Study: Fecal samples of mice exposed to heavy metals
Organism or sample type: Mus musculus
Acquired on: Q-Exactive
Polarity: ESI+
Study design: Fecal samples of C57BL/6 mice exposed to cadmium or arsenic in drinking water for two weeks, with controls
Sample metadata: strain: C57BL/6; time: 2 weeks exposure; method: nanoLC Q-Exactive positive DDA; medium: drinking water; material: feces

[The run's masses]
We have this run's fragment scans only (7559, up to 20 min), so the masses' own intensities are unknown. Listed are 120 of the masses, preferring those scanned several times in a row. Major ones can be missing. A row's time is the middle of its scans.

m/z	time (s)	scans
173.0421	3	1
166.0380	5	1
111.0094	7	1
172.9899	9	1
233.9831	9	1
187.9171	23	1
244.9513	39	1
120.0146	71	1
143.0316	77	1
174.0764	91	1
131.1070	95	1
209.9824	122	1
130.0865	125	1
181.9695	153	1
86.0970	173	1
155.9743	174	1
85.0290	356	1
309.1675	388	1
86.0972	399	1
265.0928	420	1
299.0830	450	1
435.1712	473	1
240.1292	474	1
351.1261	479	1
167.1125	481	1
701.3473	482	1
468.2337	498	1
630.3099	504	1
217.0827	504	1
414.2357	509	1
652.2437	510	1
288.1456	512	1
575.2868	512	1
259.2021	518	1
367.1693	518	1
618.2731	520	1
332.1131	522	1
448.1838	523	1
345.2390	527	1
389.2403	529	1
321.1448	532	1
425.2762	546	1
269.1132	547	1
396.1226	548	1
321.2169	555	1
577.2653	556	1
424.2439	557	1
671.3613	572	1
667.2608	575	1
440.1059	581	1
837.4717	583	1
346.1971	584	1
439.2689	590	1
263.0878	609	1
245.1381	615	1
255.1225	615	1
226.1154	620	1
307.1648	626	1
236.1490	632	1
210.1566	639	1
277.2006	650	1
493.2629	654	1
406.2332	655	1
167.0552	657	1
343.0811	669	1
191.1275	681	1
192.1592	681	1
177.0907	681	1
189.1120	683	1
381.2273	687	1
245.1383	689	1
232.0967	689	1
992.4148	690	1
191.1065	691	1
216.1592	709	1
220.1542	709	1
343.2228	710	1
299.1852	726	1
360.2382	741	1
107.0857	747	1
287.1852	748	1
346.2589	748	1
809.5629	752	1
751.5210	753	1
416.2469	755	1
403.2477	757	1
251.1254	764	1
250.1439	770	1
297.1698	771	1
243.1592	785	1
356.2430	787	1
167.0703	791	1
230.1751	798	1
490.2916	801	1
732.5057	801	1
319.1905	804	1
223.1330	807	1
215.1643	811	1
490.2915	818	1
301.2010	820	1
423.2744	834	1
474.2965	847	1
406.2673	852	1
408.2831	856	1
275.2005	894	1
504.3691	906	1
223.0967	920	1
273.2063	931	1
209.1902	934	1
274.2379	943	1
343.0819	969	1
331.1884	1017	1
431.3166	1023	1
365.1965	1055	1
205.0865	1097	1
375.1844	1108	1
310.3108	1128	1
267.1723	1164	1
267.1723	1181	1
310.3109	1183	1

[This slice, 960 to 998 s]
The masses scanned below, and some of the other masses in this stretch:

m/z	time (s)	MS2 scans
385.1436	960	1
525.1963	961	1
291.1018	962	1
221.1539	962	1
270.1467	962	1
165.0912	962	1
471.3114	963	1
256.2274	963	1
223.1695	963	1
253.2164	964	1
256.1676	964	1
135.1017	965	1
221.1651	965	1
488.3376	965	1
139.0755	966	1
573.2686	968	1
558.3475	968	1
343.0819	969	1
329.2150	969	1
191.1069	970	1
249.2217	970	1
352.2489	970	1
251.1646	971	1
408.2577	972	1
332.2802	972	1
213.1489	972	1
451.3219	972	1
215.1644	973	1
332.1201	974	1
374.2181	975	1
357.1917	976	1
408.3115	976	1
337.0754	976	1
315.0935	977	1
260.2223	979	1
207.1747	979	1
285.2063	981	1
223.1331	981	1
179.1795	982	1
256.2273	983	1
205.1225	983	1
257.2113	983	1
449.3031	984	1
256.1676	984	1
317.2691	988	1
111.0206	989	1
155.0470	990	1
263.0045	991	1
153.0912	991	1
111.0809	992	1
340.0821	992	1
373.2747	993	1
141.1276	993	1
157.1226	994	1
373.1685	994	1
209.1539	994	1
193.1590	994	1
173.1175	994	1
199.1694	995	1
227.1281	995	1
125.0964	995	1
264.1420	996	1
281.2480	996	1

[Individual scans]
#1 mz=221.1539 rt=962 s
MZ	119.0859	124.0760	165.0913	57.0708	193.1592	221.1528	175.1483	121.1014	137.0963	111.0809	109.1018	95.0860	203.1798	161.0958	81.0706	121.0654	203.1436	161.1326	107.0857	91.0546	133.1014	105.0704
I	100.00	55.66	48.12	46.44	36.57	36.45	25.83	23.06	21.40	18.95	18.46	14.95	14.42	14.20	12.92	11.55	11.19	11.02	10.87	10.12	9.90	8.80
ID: The ion is C14H21O2+. A better scan would help confirm this. Estimated probability 0.98.
Peak assignments:
- 221.1528: precursor
- 203.1436: C14H19O+ loss of H2O
- 193.1592: C13H21O+ loss of CO
- 175.1483: C13H19+ loss of CH2O2
- 165.0913: C10H13O2+ loss of C4H8
- 161.1326: C12H17+ loss of C2H4O2
- 161.0958: C11H13O+ loss of C3H8O
- 137.0963: C9H13O+ loss of C5H8O
- 133.1014: C10H13+ loss of C4H8O2
- 121.1014: C9H13+ loss of C5H8O2
- 121.0654: C8H9O+ loss of C6H12O
- 119.0859: C9H11+ loss of C5H10O2
- 111.0809: C7H11O+ loss of C7H10O
- 109.1018: C8H13+ loss of C6H8O2
- 107.0857: C8H11+ loss of C6H10O2
- 105.0704: C8H9+ loss of C6H12O2
- 95.0860: C7H11+ loss of C7H10O2
- 91.0546: C7H7+ loss of C7H14O2
- 81.0706: C6H9+ loss of C8H12O2
- 57.0708: C4H9+ loss of C10H12O2

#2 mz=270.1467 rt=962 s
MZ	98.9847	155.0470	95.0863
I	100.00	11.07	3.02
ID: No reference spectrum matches. Tentative formulas, best first: C10H25NO5P+, score 0.08.

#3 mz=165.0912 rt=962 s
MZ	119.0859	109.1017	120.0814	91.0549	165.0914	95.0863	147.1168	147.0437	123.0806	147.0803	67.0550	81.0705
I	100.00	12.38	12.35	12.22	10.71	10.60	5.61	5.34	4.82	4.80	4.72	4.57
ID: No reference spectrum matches. Tentative formulas, best first: C10H13O2+, score 0.95. Assuming C10H13O2+: fragments: 147.0803 C10H11O+, 123.0806 C8H11O+, 119.0859 C9H11+, 109.1017 C8H13+, 95.0863 C7H11+, 91.0549 C7H7+, 81.0705 C6H9+, 67.0550 C5H7+. Losses from the precursor: CH2O2 to 119.0859.

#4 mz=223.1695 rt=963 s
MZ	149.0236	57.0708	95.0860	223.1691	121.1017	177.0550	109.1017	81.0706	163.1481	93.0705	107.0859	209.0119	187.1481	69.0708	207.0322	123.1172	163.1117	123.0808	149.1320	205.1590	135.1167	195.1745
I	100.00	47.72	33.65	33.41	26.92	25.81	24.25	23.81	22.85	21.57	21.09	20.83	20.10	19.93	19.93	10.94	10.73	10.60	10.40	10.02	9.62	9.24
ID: Likely formula C14H22O2 ([M+H]+, ion C14H23O2+). Estimated probability 0.73.
Candidates for C14H22O2 [M+H]+, with the chance of each:
- 2,5-Di-tert-butylhydroquinone, CC(C)(C)c1cc(O)c(C(C)(C)C)cc1O, p=11%
- Rishitin, C=C(C)C1CCC2=C(C1)C(C)C(O)C(O)C2, p=7%
- none of these, p=82%
Peak assignments:
- 223.1691: precursor
- 205.1590: C14H21O+ loss of H2O
- 195.1745: C13H23O+ loss of CO
- 187.1481: C14H19+ loss of 2 H2O
- 163.1481: C12H19+ loss of C2H4O2
- 163.1117: C11H15O+ loss of C3H8O
- 135.1167: C10H15+ loss of C4H8O2
- 123.1172: C9H15+ loss of C5H8O2
- 123.0808: C8H11O+ loss of C6H12O
- 121.1017: C9H13+ loss of C5H10O2
- 109.1017: C8H13+ loss of C6H10O2
- 107.0859: C8H11+ loss of C6H12O2
- 95.0860: C7H11+ loss of C7H12O2
- 93.0705: C7H9+ loss of C7H14O2
- 81.0706: C6H9+ loss of C8H14O2
- 69.0708: C5H9+ loss of C9H14O2
- 57.0708: C4H9+ loss of C10H14O2

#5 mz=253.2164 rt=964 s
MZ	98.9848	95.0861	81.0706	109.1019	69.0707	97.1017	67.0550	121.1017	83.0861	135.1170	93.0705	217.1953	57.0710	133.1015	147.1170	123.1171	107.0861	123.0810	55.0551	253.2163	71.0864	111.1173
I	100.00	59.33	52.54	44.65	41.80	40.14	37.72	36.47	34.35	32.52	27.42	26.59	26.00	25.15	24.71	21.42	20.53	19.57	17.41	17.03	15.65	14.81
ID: The ion is C16H29O2+. Estimated probability 1.00.
Peak assignments:
- 253.2163: precursor
- 217.1953: C16H25+ loss of 2 H2O
- 135.1170: C10H15+ loss of C6H14O2
- 133.1015: C10H13+
- 123.1171: C9H15+ loss of C7H14O2
- 123.0810: C8H11O+ loss of C8H18O
- 121.1017: C9H13+ loss of C7H16O2
- 111.1173: C8H15+ loss of C8H14O2
- 109.1019: C8H13+ loss of C8H16O2
- 107.0861: C8H11+ loss of C8H18O2
- 97.1017: C7H13+ loss of C9H16O2
- 95.0861: C7H11+ loss of C9H18O2
- 93.0705: C7H9+ loss of C9H20O2
- 83.0861: C6H11+ loss of C10H18O2
- 81.0706: C6H9+ loss of C10H20O2
- 71.0864: C5H11+ loss of C11H18O2
- 69.0707: C5H9+ loss of C11H20O2
- 67.0550: C5H7+ loss of C11H22O2
- 57.0710: C4H9+ loss of C12H20O2
- 55.0551: C4H7+ loss of C12H22O2

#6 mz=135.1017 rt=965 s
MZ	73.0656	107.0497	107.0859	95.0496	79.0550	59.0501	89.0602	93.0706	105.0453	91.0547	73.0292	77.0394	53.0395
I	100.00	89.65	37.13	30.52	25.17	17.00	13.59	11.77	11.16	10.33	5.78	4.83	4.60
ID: [M+H]+ of C6H14O3, probably 2-(2-Ethoxyethoxy)ethanol, CCOCCOCCO.

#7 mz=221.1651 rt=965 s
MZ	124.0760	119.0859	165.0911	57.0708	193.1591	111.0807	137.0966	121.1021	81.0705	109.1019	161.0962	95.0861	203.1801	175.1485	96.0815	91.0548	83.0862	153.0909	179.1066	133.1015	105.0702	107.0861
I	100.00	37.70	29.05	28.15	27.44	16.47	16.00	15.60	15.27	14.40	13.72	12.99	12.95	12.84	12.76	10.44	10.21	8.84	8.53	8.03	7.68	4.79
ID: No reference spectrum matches. Tentative formulas, best first: C13H21N2O+, score 0.52. The first would be C13H20N2O as [M+H]+. Assuming C13H21N2O+: peaks explained: 161.0962 C11H13O+, 137.0966 C9H13O+, 133.1015 C10H13+, 124.0760 C7H10NO+, 121.1021 C9H13+, 119.0859 C9H11+, 111.0807 C7H11O+, 109.1019 C8H13+, 107.0861 C8H11+, 105.0702 C8H9+, 96.0815 C6H10N+, 95.0861 C7H11+, 91.0548 C7H7+, 83.0862 C6H11+, 81.0705 C6H9+, 57.0708 C4H9+.

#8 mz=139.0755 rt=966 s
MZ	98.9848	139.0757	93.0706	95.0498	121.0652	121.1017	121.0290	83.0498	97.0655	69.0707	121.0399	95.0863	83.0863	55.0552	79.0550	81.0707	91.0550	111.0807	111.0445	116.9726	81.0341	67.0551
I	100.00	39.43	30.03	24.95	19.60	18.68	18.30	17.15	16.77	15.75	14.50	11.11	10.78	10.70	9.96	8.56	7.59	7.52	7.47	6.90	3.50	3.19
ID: Likely formula C8H10O2 ([M+H]+, ion C8H11O2+). Estimated probability 0.96.
Candidates for C8H10O2 [M+H]+, with the chance of each:
- 4-Hydroxyphenylethanol, OCCc1ccc(O)cc1, p=11%
- 4-[(1S)-1-hydroxyethyl]phenol, CC(O)c1ccc(O)cc1, p=8%
- OCC(O)c1ccccc1, p=4%
- Anisyl alcohol, COc1ccc(CO)cc1, p=4%
- none of these, p=73%
Peak assignments:
- 139.0757: precursor
- 121.0652: C8H9O+ loss of H2O
- 111.0807: C7H11O+ loss of CO
- 111.0445: C6H7O2+ loss of C2H4
- 97.0655: C6H9O+ loss of C2H2O
- 95.0863: C7H11+ loss of CO2
- 95.0498: C6H7O+ loss of C2H4O
- 93.0706: C7H9+ loss of CH2O2
- 91.0550: C7H7+ loss of CH4O2
- 83.0863: C6H11+ loss of C2O2
- 83.0498: C5H7O+ loss of C3H4O
- 81.0707: C6H9+ loss of C2H2O2
- 79.0550: C6H7+ loss of C2H4O2
- 69.0707: C5H9+ loss of C3H2O2
- 55.0552: C4H7+ loss of C4H4O2

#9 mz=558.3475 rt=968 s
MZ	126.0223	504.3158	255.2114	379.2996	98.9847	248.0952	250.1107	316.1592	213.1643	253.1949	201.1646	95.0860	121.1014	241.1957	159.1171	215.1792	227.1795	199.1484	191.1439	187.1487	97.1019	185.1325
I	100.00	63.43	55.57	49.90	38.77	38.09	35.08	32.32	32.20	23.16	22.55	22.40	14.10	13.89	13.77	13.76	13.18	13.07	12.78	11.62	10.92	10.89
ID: Likely formula C29H51NO7S ([M+H]+, ion C29H52NO7S+). Estimated probability 0.79. Class: Steroids and steroid derivatives.
Candidates for C29H51NO7S [M+H]+, with the chance of each:
- CC(CCCC(C)C1C(O)CC2C3C(O)CC4CC(O)CCC4(C)C3CCC21C)C(=O)NCCS(=O)(=O)O (in silico), p=11%
- CC(CCCC(C)C1CCC2C3C(O)CC4CC(O)CCC4(C)C3CC(O)C12C)C(=O)NCCS(=O)(=O)O, p=11%
- CC(CCCC(C)C1CCC2C3C(O)CC4CC(O)CC(O)C4(C)C3CCC12C)C(=O)NCCS(=O)(=O)O, p=4%
- none of these, p=74%
Peak assignments:
- 504.3158: C29H46NO4S+ loss of 3 H2O
- 379.2996: C27H39O+
- 316.1592: C15H26NO4S+
- 255.2114: C19H27+
- 253.1949: C19H25+
- 250.1107: C10H20NO4S+
- 248.0952: C10H18NO4S+
- 241.1957: C18H25+
- 227.1795: C17H23+
- 215.1792: C16H23+
- 213.1643: C16H21+
- 201.1646: C15H21+
- 199.1484: C15H19+
- 191.1439: C13H19O+
- 187.1487: C14H19+
- 185.1325: C14H17+
- 159.1171: C12H15+
- 126.0223: C2H8NO3S+
- 121.1014: C9H13+
- 97.1019: C7H13+
- 95.0860: C7H11+

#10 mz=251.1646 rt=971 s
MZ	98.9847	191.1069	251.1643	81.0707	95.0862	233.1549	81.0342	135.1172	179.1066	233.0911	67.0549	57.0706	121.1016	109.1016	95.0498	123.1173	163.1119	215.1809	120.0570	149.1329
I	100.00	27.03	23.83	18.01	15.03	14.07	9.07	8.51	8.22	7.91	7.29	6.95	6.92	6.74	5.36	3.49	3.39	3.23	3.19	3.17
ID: The ion is C15H23O3+.

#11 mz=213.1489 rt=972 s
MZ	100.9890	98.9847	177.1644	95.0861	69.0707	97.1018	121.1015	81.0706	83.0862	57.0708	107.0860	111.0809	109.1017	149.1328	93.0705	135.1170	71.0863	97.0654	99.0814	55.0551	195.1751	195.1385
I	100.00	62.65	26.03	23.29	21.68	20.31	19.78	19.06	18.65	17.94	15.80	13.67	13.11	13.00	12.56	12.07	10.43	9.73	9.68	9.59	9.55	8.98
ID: Likely formula C12H20O3 ([M+H]+, ion C12H21O3+). Estimated probability 0.76.
Peak assignments:
- 195.1385: C12H19O2+ loss of H2O
- 149.1328: C11H17+ loss of CH2O2 + H2O
- 135.1170: C10H15+ loss of C2H6O3
- 121.1015: C9H13+ loss of C3H8O3
- 111.0809: C7H11O+ loss of C5H10O2
- 109.1017: C8H13+ loss of C4H8O3
- 107.0860: C8H11+ loss of C4H10O3
- 99.0814: C6H11O+ loss of C6H10O2
- 97.1018: C7H13+ loss of C5H8O3
- 97.0654: C6H9O+ loss of C6H12O2
- 95.0861: C7H11+ loss of C5H10O3
- 93.0705: C7H9+ loss of C5H12O3
- 83.0862: C6H11+ loss of C6H10O3
- 81.0706: C6H9+ loss of C6H12O3
- 71.0863: C5H11+ loss of C7H10O3
- 69.0707: C5H9+ loss of C7H12O3
- 57.0708: C4H9+ loss of C8H12O3
- 55.0551: C4H7+ loss of C8H14O3

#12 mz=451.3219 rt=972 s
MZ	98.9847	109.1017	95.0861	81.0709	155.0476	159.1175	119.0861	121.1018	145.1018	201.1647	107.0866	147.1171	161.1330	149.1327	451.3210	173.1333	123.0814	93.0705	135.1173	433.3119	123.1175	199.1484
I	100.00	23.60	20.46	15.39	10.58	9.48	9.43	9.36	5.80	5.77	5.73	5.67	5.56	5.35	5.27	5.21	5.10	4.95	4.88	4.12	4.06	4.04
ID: The ion is C30H43O3+. Much of the strong signal is not assigned to this ion.

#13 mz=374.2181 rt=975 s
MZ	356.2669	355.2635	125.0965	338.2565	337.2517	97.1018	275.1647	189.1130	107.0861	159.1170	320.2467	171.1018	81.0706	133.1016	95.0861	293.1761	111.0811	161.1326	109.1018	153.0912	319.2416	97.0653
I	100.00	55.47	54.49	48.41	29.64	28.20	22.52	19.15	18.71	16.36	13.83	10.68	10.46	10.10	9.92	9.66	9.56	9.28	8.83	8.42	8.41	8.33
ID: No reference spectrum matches. No confident formula. By mass alone: 161.1326 C12H17+, 159.1170 C12H15+, 133.1016 C10H13+, 111.0811 C7H11O+, 109.1018 C8H13+, 107.0861 C8H11+, 97.1018 C7H13+, 97.0653 C6H9O+, 95.0861 C7H11+, 81.0706 C6H9+.

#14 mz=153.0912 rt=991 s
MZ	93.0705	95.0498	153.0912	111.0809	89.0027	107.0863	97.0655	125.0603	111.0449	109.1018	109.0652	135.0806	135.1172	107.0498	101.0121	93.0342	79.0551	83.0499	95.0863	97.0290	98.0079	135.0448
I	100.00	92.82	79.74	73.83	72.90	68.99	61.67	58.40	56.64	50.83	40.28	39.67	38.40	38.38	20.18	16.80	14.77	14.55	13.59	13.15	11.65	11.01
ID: The ion is C9H13O2+. Estimated probability 1.00.
Peak assignments:
- 153.0912: precursor
- 135.0806: C9H11O+ loss of H2O
- 125.0603: C7H9O2+ loss of C2H4
- 111.0809: C7H11O+ loss of C2H2O
- 111.0449: C6H7O2+ loss of C3H6
- 109.1018: C8H13+ loss of CO2
- 109.0652: C7H9O+ loss of C2H4O
- 107.0863: C8H11+ loss of CH2O2
- 107.0498: C7H7O+ loss of C2H6O
- 97.0655: C6H9O+ loss of C3H4O
- 97.0290: C5H5O2+ loss of C4H8
- 95.0863: C7H11+ loss of C2H2O2
- 95.0498: C6H7O+ loss of C3H6O
- 93.0705: C7H9+ loss of C2H4O2
- 93.0342: C6H5O+ loss of C3H8O
- 83.0499: C5H7O+ loss of C4H6O
- 79.0551: C6H7+ loss of C3H6O2

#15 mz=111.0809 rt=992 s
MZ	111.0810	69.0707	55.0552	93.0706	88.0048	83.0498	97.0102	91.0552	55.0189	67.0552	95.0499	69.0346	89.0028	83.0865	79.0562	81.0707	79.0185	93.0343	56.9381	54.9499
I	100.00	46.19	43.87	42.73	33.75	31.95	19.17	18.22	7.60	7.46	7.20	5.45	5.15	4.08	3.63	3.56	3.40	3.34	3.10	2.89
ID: The ion is C7H11O+. Estimated probability 0.97.
Peak assignments:
- 111.0810: precursor
- 95.0499: C6H7O+ loss of CH4
- 93.0706: C7H9+ loss of H2O
- 83.0865: C6H11+ loss of CO
- 83.0498: C5H7O+ loss of C2H4
- 81.0707: C6H9+ loss of CH2O
- 69.0707: C5H9+ loss of C2H2O
- 69.0346: C4H5O+ loss of C3H6
- 67.0552: C5H7+ loss of C2H4O
- 55.0552: C4H7+ loss of C3H4O
- 55.0189: C3H3O+ loss of C4H8

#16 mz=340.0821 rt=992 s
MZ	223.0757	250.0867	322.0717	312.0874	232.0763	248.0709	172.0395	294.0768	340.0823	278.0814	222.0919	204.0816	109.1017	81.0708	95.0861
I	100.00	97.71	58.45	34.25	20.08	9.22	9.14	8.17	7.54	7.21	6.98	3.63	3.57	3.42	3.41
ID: Likely formula C18H13NO6 ([M+H]+, ion C18H14NO6+). Estimated probability 0.86.
Candidates for C18H13NO6 [M+H]+, with the chance of each:
- O=C(O)c1ccc2c(c1)C(=O)N(C(Cc1ccccc1)C(=O)O)C2=O, p=19%
- 3,4-bis(4-hydroxyphenyl)-1H-pyrrole-2,5-dicarboxylic acid, O=C(O)c1[nH]c(C(=O)O)c(-c2ccc(O)cc2)c1-c1ccc(O)cc1, p=10%
- none of these, p=71%
Peak assignments:
- 340.0823: precursor
- 322.0717: C18H12NO5+ loss of H2O
- 312.0874: C17H14NO5+ loss of CO
- 294.0768: C17H12NO4+ loss of CH2O2
- 278.0814: C17H12NO3+ loss of CH2O3
- 250.0867: C16H12NO2+ loss of C2H2O4
- 248.0709: C16H10NO2+ loss of C2H4O4
- 232.0763: C16H10NO+ loss of C2H4O5
- 223.0757: C15H11O2+ loss of C3H3NO4
- 222.0919: C15H12NO+ loss of C3H2O5
- 172.0395: C10H6NO2+ loss of C8H8O4

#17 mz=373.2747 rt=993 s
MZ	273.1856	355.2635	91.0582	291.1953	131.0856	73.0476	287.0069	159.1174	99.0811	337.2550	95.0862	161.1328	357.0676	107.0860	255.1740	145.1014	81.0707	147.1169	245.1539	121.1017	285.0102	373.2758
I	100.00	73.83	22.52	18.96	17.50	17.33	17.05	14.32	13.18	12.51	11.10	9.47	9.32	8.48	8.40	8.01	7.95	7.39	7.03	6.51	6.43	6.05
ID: The ion is C24H37O3+. Estimated probability 0.99. Class: Steroids and steroid derivatives.
Peak assignments:
- 373.2758: precursor
- 355.2635: C24H35O2+ loss of H2O
- 337.2550: C24H33O+ loss of 2 H2O
- 291.1953: C18H27O3+ loss of C6H10
- 273.1856: C18H25O2+ loss of C6H12O
- 255.1740: C18H23O+ loss of C6H14O2
- 245.1539: C16H21O2+ loss of C8H16O
- 161.1328: C12H17+
- 159.1174: C12H15+
- 147.1169: C11H15+
- 145.1014: C11H13+
- 131.0856: C10H11+
- 121.1017: C9H13+
- 107.0860: C8H11+
- 99.0811: C6H11O+
- 95.0862: C7H11+
- 81.0707: C6H9+

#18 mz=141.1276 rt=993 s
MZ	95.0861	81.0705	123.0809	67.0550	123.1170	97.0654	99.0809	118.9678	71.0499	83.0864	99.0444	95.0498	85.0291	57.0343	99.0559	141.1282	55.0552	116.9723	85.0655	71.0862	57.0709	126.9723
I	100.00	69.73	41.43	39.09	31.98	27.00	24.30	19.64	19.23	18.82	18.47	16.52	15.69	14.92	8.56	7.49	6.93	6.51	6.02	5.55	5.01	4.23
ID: The ion is C9H17O+. Estimated probability 1.00.
Peak assignments:
- 141.1282: precursor
- 123.1170: C9H15+ loss of H2O
- 99.0809: C6H11O+ loss of C3H6
- 97.0654: C6H9O+ loss of C3H8
- 95.0861: C7H11+ loss of C2H6O
- 85.0655: C5H9O+ loss of C4H8
- 83.0864: C6H11+ loss of C3H6O
- 81.0705: C6H9+ loss of C3H8O
- 71.0862: C5H11+ loss of C4H6O
- 71.0499: C4H7O+ loss of C5H10
- 67.0550: C5H7+ loss of C4H10O
- 57.0709: C4H9+ loss of C5H8O
- 57.0343: C3H5O+ loss of C6H12
- 55.0552: C4H7+ loss of C5H10O

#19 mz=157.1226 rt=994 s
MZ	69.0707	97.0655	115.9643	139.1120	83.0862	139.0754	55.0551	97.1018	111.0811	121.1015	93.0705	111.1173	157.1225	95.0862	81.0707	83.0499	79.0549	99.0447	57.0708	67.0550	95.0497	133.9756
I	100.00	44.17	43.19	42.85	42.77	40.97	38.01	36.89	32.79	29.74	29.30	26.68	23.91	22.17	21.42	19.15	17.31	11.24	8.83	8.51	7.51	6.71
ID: Likely formula C9H16O2 ([M+H]+, ion C9H17O2+). Estimated probability 0.92. Class: Lactones.
Candidates for C9H16O2 [M+H]+, with the chance of each:
- Delta-nonalactone, CCCCC1CCCC(=O)O1, p=10%
- Allyl hexanoate, C=CCOC(=O)CCCCC, p=8%
- Hept-trans-2-en-1-yl acetate, CCCCC=CCOC(C)=O, p=6%
- 8-ethyloxocan-2-one, CCC1CCCCCC(=O)O1, p=6%
- -Nonanolactone, CCCCCC1CCC(=O)O1, p=5%
- none of these, p=65%
Peak assignments:
- 157.1225: precursor
- 139.1120: C9H15O+ loss of H2O
- 121.1015: C9H13+ loss of 2 H2O
- 111.1173: C8H15+ loss of CH2O2
- 111.0811: C7H11O+ loss of C2H6O
- 99.0447: C5H7O2+ loss of C4H10
- 97.1018: C7H13+ loss of C2H4O2
- 97.0655: C6H9O+ loss of C3H8O
- 95.0862: C7H11+ loss of C2H6O2
- 95.0497: C6H7O+
- 93.0705: C7H9+
- 83.0862: C6H11+ loss of C3H6O2
- 83.0499: C5H7O+ loss of C4H10O
- 81.0707: C6H9+ loss of C3H8O2
- 79.0549: C6H7+
- 69.0707: C5H9+ loss of C4H8O2
- 67.0550: C5H7+ loss of C4H10O2
- 57.0708: C4H9+ loss of C5H8O2
- 55.0551: C4H7+ loss of C5H10O2

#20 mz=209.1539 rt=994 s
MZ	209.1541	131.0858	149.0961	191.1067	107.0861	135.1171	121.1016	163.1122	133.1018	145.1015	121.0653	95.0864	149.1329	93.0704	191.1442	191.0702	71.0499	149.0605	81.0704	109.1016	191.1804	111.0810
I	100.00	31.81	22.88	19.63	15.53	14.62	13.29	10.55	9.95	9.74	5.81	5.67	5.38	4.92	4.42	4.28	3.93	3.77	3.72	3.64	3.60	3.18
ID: The ion is C13H21O2+. Estimated probability 1.00.
Peak assignments:
- 209.1541: precursor
- 191.1442: C13H19O+ loss of H2O
- 163.1122: C11H15O+ loss of C2H6O
- 149.1329: C11H17+ loss of C2H4O2
- 149.0961: C10H13O+ loss of C3H8O
- 145.1015: C11H13+
- 135.1171: C10H15+ loss of C3H6O2
- 133.1018: C10H13+ loss of C3H8O2
- 131.0858: C10H11+
- 121.1016: C9H13+ loss of C4H8O2
- 121.0653: C8H9O+ loss of C5H12O
- 111.0810: C7H11O+ loss of C6H10O
- 109.1016: C8H13+ loss of C5H8O2
- 107.0861: C8H11+ loss of C5H10O2
- 95.0864: C7H11+ loss of C6H10O2
- 93.0704: C7H9+ loss of C6H12O2
- 81.0704: C6H9+ loss of C7H12O2
- 71.0499: C4H7O+ loss of C9H14O

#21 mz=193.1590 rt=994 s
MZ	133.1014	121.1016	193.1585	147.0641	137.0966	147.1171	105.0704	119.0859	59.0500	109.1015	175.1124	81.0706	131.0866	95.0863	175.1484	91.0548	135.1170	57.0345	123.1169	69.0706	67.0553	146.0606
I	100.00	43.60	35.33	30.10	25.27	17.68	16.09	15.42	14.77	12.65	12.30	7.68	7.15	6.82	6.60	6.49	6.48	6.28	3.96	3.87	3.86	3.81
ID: Likely formula C13H20O ([M+H]+, ion C13H21O+). Estimated probability 0.78.
Peak assignments:
- 193.1585: precursor
- 175.1484: C13H19+ loss of H2O
- 147.1171: C11H15+ loss of C2H6O
- 137.0966: C9H13O+ loss of C4H8
- 135.1170: C10H15+ loss of C3H6O
- 133.1014: C10H13+ loss of C3H8O
- 131.0866: C10H11+
- 121.1016: C9H13+ loss of C4H8O
- 119.0859: C9H11+ loss of C4H10O
- 109.1015: C8H13+ loss of C5H8O
- 105.0704: C8H9+ loss of C5H12O
- 95.0863: C7H11+ loss of C6H10O
- 91.0548: C7H7+ loss of C6H14O
- 81.0706: C6H9+ loss of C7H12O
- 59.0500: C3H7O+ loss of C10H14
- 57.0345: C3H5O+ loss of C10H16

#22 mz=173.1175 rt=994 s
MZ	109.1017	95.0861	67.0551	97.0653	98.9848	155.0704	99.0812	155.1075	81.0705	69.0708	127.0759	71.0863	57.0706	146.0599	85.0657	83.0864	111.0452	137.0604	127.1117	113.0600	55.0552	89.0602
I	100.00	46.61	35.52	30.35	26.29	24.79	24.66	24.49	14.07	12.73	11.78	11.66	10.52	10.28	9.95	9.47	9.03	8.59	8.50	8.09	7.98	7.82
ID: The ion is C9H17O3+. Estimated probability 1.00.
Peak assignments:
- 155.1075: C9H15O2+ loss of H2O
- 127.1117: C8H15O+ loss of CH2O2
- 127.0759: C7H11O2+ loss of C2H6O
- 113.0600: C6H9O2+ loss of C3H8O
- 111.0452: C6H7O2+
- 109.1017: C8H13+ loss of CH2O2 + H2O
- 99.0812: C6H11O+ loss of C3H6O2
- 97.0653: C6H9O+ loss of C3H8O2
- 95.0861: C7H11+ loss of C2H6O3
- 89.0602: C4H9O2+ loss of C5H8O
- 85.0657: C5H9O+ loss of C4H8O2
- 83.0864: C6H11+ loss of C3H6O3
- 81.0705: C6H9+ loss of C3H8O3
- 71.0863: C5H11+ loss of C4H6O3
- 69.0708: C5H9+ loss of C4H8O3
- 67.0551: C5H7+ loss of C4H10O3
- 57.0706: C4H9+ loss of C5H8O3
- 55.0552: C4H7+ loss of C5H10O3

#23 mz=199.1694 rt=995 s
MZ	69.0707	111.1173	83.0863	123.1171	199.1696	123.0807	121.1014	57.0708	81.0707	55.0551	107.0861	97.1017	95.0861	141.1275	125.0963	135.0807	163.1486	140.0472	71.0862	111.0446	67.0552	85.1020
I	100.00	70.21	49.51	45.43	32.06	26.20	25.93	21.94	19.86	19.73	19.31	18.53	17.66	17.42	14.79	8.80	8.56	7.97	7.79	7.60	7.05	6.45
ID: The ion is C12H23O2+. Estimated probability 1.00.
Peak assignments:
- 199.1696: precursor
- 163.1486: C12H19+ loss of 2 H2O
- 141.1275: C9H17O+ loss of C3H6O
- 125.0963: C8H13O+ loss of C4H10O
- 123.1171: C9H15+ loss of C3H8O2
- 121.1014: C9H13+
- 111.1173: C8H15+ loss of C4H8O2
- 107.0861: C8H11+
- 97.1017: C7H13+ loss of C5H10O2
- 95.0861: C7H11+ loss of C5H12O2
- 85.1020: C6H13+ loss of C6H10O2
- 83.0863: C6H11+ loss of C6H12O2
- 81.0707: C6H9+ loss of C6H14O2
- 71.0862: C5H11+ loss of C7H12O2
- 69.0707: C5H9+ loss of C7H14O2
- 67.0552: C5H7+ loss of C7H16O2
- 57.0708: C4H9+ loss of C8H14O2
- 55.0551: C4H7+ loss of C8H16O2

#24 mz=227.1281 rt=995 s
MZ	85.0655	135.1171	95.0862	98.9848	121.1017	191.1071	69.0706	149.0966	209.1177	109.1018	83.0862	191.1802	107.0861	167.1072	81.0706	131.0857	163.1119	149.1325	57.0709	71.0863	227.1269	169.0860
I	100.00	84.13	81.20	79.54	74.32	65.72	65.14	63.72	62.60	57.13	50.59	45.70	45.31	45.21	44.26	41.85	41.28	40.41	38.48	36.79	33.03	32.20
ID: Likely formula C12H18O4 ([M+H]+, ion C12H19O4+). Estimated probability 0.80.
Peak assignments:
- 227.1269: precursor
- 209.1177: C12H17O3+ loss of H2O
- 191.1071: C12H15O2+ loss of 2 H2O
- 169.0860: C9H13O3+ loss of C3H6O
- 167.1072: C10H15O2+ loss of C2H4O2
- 163.1119: C11H15O+ loss of CH2O2 + H2O
- 149.1325: C11H17+ loss of CH2O4
- 149.0966: C10H13O+ loss of C2H6O3
- 135.1171: C10H15+ loss of C2H4O4
- 131.0857: C10H11+
- 121.1017: C9H13+ loss of C3H6O4
- 109.1018: C8H13+ loss of C4H6O4
- 107.0861: C8H11+ loss of C4H8O4
- 95.0862: C7H11+ loss of C5H8O4
- 85.0655: C5H9O+ loss of C7H10O3
- 83.0862: C6H11+ loss of C6H8O4
- 81.0706: C6H9+ loss of C6H10O4
- 71.0863: C5H11+ loss of C7H8O4
- 69.0706: C5H9+ loss of C7H10O4
- 57.0709: C4H9+ loss of C8H10O4

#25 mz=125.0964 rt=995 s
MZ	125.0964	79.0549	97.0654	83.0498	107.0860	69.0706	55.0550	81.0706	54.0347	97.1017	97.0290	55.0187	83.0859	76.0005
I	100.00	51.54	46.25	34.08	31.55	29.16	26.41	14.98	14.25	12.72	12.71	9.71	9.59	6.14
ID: The ion is C8H13O+. Estimated probability 0.99.
Peak assignments:
- 125.0964: precursor
- 107.0860: C8H11+ loss of H2O
- 97.1017: C7H13+ loss of CO
- 97.0654: C6H9O+ loss of C2H4
- 83.0859: C6H11+ loss of C2H2O
- 83.0498: C5H7O+ loss of C3H6
- 81.0706: C6H9+ loss of C2H4O
- 79.0549: C6H7+ loss of C2H6O
- 69.0706: C5H9+ loss of C3H4O
- 55.0550: C4H7+ loss of C4H6O
- 55.0187: C3H3O+ loss of C5H10

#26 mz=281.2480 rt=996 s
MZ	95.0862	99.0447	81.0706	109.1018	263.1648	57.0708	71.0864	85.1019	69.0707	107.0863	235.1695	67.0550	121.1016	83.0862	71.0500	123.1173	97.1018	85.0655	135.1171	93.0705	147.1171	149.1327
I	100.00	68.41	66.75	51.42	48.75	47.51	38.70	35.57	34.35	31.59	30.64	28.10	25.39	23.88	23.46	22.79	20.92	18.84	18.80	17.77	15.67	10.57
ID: The ion is C18H33O2+. Estimated probability 1.00.
Peak assignments:
- 149.1327: C11H17+ loss of C7H16O2
- 147.1171: C11H15+
- 135.1171: C10H15+ loss of C8H18O2
- 123.1173: C9H15+ loss of C9H18O2
- 121.1016: C9H13+ loss of C9H20O2
- 109.1018: C8H13+ loss of C10H20O2
- 107.0863: C8H11+ loss of C10H22O2
- 99.0447: C5H7O2+ loss of C13H26
- 97.1018: C7H13+ loss of C11H20O2
- 95.0862: C7H11+ loss of C11H22O2
- 93.0705: C7H9+ loss of C11H24O2
- 85.1019: C6H13+ loss of C12H20O2
- 85.0655: C5H9O+ loss of C13H24O
- 83.0862: C6H11+ loss of C12H22O2
- 81.0706: C6H9+
- 71.0864: C5H11+
- 71.0500: C4H7O+
- 69.0707: C5H9+
- 67.0550: C5H7+
- 57.0708: C4H9+

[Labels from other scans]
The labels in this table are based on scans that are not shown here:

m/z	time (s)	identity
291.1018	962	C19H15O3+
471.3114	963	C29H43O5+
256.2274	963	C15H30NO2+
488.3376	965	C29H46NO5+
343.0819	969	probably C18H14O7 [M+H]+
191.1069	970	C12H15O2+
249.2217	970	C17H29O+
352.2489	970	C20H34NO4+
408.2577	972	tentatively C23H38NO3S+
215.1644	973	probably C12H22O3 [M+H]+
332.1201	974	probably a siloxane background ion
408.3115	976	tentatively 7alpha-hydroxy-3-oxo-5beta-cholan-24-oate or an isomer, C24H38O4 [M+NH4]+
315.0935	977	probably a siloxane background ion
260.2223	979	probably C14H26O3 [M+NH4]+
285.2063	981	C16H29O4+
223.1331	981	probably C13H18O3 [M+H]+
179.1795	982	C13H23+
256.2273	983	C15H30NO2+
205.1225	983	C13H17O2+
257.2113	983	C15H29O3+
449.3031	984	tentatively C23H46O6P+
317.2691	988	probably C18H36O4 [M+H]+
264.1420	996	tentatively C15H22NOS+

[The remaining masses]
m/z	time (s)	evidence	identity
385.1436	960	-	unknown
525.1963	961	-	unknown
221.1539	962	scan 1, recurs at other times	probably C14H21O2+ (perhaps background, or a peak's tail)
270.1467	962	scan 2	unknown
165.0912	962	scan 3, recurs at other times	unknown (perhaps background, or a peak's tail)
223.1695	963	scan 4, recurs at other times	probably C14H22O2 [M+H]+ (perhaps background, or a peak's tail)
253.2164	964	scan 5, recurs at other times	C16H29O2+ (perhaps background, or a peak's tail)
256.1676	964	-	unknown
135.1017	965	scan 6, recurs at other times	likely 2-(2-Ethoxyethoxy)ethanol, C6H14O3 [M+H]+, usually a lab contaminant (perhaps background, or a peak's tail)
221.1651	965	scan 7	unknown
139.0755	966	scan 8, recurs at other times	probably C8H10O2 [M+H]+ (perhaps background, or a peak's tail)
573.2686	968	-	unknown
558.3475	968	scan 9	probably C29H51NO7S [M+H]+
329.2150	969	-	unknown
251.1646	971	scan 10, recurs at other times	probably C15H23O3+ (perhaps background, or a peak's tail)
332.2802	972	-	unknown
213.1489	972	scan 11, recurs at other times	probably C12H20O3 [M+H]+ (perhaps background, or a peak's tail)
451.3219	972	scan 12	probably C30H43O3+ (the spectrum may be mixed)
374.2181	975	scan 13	unknown
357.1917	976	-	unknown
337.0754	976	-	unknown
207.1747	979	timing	probably [M+H-2H2O]+ of the molecule that gives 260.2223 (C14H26O3)
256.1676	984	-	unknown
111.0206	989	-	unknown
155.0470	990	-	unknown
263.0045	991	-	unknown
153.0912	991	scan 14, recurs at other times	C9H13O2+ (perhaps background, or a peak's tail)
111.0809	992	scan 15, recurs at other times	C7H11O+ (perhaps background, or a peak's tail)
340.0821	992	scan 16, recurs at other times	probably C18H13NO6 [M+H]+ (perhaps background, or a peak's tail)
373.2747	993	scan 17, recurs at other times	C24H37O3+ (perhaps background, or a peak's tail)
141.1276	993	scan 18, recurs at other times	C9H17O+ (perhaps background, or a peak's tail)
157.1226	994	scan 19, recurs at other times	probably C9H16O2 [M+H]+ (perhaps background, or a peak's tail)
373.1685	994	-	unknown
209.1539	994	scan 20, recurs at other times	C13H21O2+ (perhaps background, or a peak's tail)
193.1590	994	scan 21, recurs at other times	probably C13H20O [M+H]+ (perhaps background, or a peak's tail)
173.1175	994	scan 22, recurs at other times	C9H17O3+ (perhaps background, or a peak's tail)
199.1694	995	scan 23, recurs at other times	C12H23O2+ (perhaps background, or a peak's tail)
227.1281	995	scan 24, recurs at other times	probably C12H18O4 [M+H]+ (perhaps background, or a peak's tail)
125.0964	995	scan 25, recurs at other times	C8H13O+ (perhaps background, or a peak's tail)
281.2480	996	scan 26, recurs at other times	C18H33O2+ (perhaps background, or a peak's tail)

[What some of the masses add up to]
- At 979 s, 2 masses probably come from one molecule, C14H26O3: 260.2223 [M+NH4]+ and 207.1747 [M+H-2H2O]+.